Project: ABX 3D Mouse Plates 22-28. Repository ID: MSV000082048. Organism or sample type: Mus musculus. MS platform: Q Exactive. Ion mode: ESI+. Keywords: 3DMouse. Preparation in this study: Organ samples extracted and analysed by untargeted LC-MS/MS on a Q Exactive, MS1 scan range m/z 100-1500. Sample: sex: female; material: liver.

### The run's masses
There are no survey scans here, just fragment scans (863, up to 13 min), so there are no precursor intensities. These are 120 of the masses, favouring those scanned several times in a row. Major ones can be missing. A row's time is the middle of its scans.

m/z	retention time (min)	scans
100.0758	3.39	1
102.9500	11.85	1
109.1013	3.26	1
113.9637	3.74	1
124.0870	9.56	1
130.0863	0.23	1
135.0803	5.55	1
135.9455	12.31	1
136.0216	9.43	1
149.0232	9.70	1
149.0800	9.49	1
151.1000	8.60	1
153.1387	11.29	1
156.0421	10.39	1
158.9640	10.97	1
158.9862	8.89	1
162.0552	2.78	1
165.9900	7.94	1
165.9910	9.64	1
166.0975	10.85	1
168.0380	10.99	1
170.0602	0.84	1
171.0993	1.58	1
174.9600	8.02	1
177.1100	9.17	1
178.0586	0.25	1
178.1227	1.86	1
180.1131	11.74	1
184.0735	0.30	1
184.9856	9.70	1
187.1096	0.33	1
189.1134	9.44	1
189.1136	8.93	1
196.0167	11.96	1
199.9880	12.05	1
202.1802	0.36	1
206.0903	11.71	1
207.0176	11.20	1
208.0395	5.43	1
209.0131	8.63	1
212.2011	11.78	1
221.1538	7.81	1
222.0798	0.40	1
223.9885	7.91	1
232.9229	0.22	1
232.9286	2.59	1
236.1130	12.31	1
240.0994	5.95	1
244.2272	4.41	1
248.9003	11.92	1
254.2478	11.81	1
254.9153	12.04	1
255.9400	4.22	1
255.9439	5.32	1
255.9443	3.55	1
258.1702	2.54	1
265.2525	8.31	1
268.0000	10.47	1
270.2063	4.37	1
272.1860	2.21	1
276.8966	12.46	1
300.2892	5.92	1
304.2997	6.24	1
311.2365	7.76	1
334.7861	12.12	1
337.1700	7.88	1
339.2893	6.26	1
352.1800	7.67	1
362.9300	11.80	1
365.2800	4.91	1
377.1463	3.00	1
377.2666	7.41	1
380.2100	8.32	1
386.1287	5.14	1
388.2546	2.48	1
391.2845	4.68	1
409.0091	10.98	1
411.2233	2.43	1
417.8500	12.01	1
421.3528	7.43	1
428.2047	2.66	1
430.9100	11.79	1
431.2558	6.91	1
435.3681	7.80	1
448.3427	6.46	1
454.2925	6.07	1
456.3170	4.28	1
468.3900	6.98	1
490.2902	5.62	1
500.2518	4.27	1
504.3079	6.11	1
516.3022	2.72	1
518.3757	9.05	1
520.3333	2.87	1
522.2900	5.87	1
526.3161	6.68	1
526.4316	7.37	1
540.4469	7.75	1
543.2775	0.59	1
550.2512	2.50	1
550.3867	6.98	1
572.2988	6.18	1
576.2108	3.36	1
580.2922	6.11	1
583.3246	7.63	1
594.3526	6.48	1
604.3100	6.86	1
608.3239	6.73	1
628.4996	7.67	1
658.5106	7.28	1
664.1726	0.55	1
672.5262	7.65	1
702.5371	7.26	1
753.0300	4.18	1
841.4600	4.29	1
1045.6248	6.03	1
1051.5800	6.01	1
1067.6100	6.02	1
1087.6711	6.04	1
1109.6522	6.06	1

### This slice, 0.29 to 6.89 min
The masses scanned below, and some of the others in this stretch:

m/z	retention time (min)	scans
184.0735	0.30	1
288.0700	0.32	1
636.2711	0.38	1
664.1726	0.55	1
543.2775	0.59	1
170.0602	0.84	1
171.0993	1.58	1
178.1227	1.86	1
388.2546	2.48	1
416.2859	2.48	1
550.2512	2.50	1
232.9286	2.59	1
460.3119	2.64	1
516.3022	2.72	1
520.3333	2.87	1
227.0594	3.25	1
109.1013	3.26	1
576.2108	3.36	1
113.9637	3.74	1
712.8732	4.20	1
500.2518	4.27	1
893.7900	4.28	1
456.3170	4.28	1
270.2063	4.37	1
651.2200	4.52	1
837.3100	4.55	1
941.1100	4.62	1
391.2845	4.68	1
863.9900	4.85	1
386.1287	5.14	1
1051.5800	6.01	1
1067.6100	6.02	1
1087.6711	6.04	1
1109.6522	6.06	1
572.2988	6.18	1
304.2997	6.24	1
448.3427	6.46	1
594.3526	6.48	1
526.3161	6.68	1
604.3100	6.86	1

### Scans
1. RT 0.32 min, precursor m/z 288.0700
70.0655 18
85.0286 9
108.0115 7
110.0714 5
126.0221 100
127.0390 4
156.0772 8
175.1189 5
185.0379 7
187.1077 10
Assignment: Fragments with one fitting formula: 85.0286 C4H5O2+, 70.0655 C4H8N+. Often a marker: 70.0655 (proline immonium); isomers are possible.

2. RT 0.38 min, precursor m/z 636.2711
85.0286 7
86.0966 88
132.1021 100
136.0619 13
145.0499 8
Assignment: Fragments with one fitting formula: 145.0499 C6H9O4+, 136.0619 C5H6N5+, 132.1021 C6H14NO2+, 86.0966 C5H12N+, 85.0286 C4H5O2+. Often a marker: 86.0966 (leucine or isoleucine immonium); isomers are possible.

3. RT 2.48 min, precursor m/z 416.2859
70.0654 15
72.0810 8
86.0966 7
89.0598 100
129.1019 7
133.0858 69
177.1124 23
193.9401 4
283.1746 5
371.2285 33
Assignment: Ion C18H42NO9+, likely [M+NH4]+ of C18H38O9; structure open. Class: Organooxygen compounds.
Ranked candidates for C18H38O9 [M+NH4]+: 3,6,9,12,15,18,21,24-octaoxahexacosan-1-ol, CCOCCOCCOCCOCCOCCOCCOCCOCCO: 0.41; not listed: 0.59
Annotated peaks: m/z 371.2285 C16H35O9+ (C2H7N lost); m/z 283.1746 C12H27O7+; m/z 177.1124 C8H17O4+; m/z 133.0858 C6H13O3+; m/z 89.0598 C4H9O2+

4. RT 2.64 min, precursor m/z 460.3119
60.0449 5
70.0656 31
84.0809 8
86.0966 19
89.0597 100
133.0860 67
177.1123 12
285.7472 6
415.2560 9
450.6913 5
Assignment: Best ion formula, uncertain: C20H46NO10+. Class: Organooxygen compounds.
Annotated peaks: m/z 415.2560 C18H39O10+ (C2H7N lost); m/z 177.1123 C8H17O4+; m/z 133.0860 C6H13O3+; m/z 89.0597 C4H9O2+

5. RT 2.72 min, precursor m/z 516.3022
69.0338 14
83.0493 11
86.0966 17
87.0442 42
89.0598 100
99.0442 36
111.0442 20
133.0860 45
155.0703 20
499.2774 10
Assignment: Best ion formula, uncertain: C22H46NO12+.
Ranked candidates for C22H42O12 [M+NH4]+: OCCOCCOCCOCCOC1COC2C(OCCOCCOCCOCCO)COC12: 0.28; O=C(CCCCC(=O)OCCOCCOCCOCCO)OCCOCCOCCOCCO: 0.06; OCCOCCOCCOCCOCCOC1COC2C(OCCOCCOCCO)COC12 (in silico): 0.03; not listed: 0.63
Annotated peaks: m/z 499.2774 C22H43O12+ (NH3 lost); m/z 155.0703 C8H11O3+; m/z 133.0860 C6H13O3+; m/z 111.0442 C6H7O2+; m/z 99.0442 C5H7O2+; m/z 89.0598 C4H9O2+; m/z 87.0442 C4H7O2+; m/z 83.0493 C5H7O+; m/z 69.0338 C4H5O+

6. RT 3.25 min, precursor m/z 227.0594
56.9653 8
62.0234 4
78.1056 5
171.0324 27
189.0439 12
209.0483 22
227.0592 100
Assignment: Reads as metal adduct ion.

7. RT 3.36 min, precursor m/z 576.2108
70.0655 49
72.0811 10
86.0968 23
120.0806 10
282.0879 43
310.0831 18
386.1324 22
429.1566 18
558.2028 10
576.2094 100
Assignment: Fragments with one fitting formula: 120.0806 C8H10N+, 86.0968 C5H12N+, 72.0811 C4H10N+, 70.0655 C4H8N+. Often a marker: 120.0806 (phenylalanine immonium), 86.0968 (leucine or isoleucine immonium), 70.0655 (proline immonium); isomers are possible.

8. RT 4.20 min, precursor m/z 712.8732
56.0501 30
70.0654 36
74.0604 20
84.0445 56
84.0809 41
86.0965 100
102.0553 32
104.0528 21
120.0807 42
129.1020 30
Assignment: Fragments with one fitting formula: 120.0807 C8H10N+, 102.0553 C4H8NO2+, 86.0965 C5H12N+, 84.0809 C5H10N+, 84.0445 C4H6NO+, 74.0604 C3H8NO+, 70.0654 C4H8N+, 56.0501 C3H6N+. Often a marker: 120.0807 (phenylalanine immonium), 86.0965 (leucine or isoleucine immonium), 84.0809 (lysine or pipecolate immonium); isomers are possible.

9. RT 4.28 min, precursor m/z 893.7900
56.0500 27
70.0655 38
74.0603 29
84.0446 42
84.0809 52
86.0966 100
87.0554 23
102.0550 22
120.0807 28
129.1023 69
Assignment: Fragments with one fitting formula: 129.1023 C6H13N2O+, 120.0807 C8H10N+, 102.0550 C4H8NO2+, 87.0554 C3H7N2O+, 86.0966 C5H12N+, 84.0809 C5H10N+, 84.0446 C4H6NO+, 74.0603 C3H8NO+, 70.0655 C4H8N+, 56.0500 C3H6N+. Often a marker: 120.0807 (phenylalanine immonium), 86.0966 (leucine or isoleucine immonium), 84.0809 (lysine or pipecolate immonium); isomers are possible.

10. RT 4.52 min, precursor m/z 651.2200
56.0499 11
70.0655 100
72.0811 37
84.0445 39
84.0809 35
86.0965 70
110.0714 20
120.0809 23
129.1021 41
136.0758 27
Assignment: Fragments with one fitting formula: 136.0758 C8H10NO+, 120.0809 C8H10N+, 110.0714 C5H8N3+, 86.0965 C5H12N+, 84.0809 C5H10N+, 84.0445 C4H6NO+, 72.0811 C4H10N+, 70.0655 C4H8N+, 56.0499 C3H6N+. Often a marker: 136.0758 (tyrosine immonium), 120.0809 (phenylalanine immonium), 110.0714 (histidine immonium); isomers are possible. Tentative formulas, best first: C21H39N4O19+ 0.22.

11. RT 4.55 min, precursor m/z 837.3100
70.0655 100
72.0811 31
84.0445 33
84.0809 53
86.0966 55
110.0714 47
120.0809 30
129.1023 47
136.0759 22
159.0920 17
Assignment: Fragments with one fitting formula: 159.0920 C10H11N2+, 136.0759 C8H10NO+, 129.1023 C6H13N2O+, 120.0809 C8H10N+, 110.0714 C5H8N3+, 86.0966 C5H12N+, 84.0809 C5H10N+, 84.0445 C4H6NO+, 72.0811 C4H10N+, 70.0655 C4H8N+. Often a marker: 159.0920 (tryptophan immonium), 136.0759 (tyrosine immonium), 120.0809 (phenylalanine immonium); isomers are possible.

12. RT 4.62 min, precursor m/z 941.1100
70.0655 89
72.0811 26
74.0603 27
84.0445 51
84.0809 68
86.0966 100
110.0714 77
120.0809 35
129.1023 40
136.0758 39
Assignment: Fragments with one fitting formula: 136.0758 C8H10NO+, 129.1023 C6H13N2O+, 120.0809 C8H10N+, 110.0714 C5H8N3+, 86.0966 C5H12N+, 84.0809 C5H10N+, 84.0445 C4H6NO+, 74.0603 C3H8NO+, 72.0811 C4H10N+, 70.0655 C4H8N+. Often a marker: 136.0758 (tyrosine immonium), 120.0809 (phenylalanine immonium), 110.0714 (histidine immonium); isomers are possible.

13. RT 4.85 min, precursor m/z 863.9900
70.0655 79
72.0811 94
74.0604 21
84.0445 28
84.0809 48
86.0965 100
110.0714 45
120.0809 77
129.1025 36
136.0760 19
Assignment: Fragments with one fitting formula: 136.0760 C8H10NO+, 129.1025 C6H13N2O+, 120.0809 C8H10N+, 110.0714 C5H8N3+, 86.0965 C5H12N+, 84.0809 C5H10N+, 84.0445 C4H6NO+, 74.0604 C3H8NO+, 72.0811 C4H10N+, 70.0655 C4H8N+. Often a marker: 136.0760 (tyrosine immonium), 120.0809 (phenylalanine immonium), 110.0714 (histidine immonium); isomers are possible.

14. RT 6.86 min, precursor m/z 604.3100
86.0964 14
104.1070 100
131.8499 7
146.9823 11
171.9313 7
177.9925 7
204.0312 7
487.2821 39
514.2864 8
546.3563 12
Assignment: Fragments with one fitting formula: 104.1070 C5H14NO+, 86.0964 C5H12N+. Often a marker: 104.1070 (choline); isomers are possible.

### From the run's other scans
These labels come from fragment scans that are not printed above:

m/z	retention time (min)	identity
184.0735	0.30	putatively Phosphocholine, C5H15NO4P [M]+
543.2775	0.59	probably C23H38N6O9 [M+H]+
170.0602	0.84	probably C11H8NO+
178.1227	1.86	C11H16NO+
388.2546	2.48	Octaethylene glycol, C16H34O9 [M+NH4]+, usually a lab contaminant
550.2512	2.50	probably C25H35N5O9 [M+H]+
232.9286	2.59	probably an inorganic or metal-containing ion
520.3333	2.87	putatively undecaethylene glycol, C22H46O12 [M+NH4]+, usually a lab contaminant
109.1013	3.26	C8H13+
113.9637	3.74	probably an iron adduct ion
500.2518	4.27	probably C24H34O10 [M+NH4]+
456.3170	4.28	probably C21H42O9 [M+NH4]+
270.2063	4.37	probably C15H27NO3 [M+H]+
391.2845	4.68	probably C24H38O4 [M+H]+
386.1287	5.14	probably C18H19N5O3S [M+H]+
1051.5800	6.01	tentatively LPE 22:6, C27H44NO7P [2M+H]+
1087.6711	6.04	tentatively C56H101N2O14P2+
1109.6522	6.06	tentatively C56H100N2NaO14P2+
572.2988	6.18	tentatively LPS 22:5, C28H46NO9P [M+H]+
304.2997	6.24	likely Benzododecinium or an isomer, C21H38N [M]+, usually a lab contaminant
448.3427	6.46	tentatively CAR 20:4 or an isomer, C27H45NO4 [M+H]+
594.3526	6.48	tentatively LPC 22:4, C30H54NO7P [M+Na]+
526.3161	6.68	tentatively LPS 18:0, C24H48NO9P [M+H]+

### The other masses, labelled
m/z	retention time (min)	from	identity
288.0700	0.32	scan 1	unlabelled
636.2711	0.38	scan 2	unlabelled
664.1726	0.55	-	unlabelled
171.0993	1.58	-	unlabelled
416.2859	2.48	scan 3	probably C18H38O9 [M+NH4]+
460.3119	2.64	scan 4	tentatively C20H46NO10+
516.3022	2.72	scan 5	tentatively C22H46NO12+
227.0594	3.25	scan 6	probably a metal adduct ion
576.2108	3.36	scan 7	unlabelled
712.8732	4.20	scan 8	unlabelled
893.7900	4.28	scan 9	unlabelled
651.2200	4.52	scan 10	unlabelled
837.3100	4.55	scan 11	unlabelled
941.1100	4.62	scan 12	unlabelled
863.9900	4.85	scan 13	unlabelled
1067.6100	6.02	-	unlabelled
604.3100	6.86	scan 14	unlabelled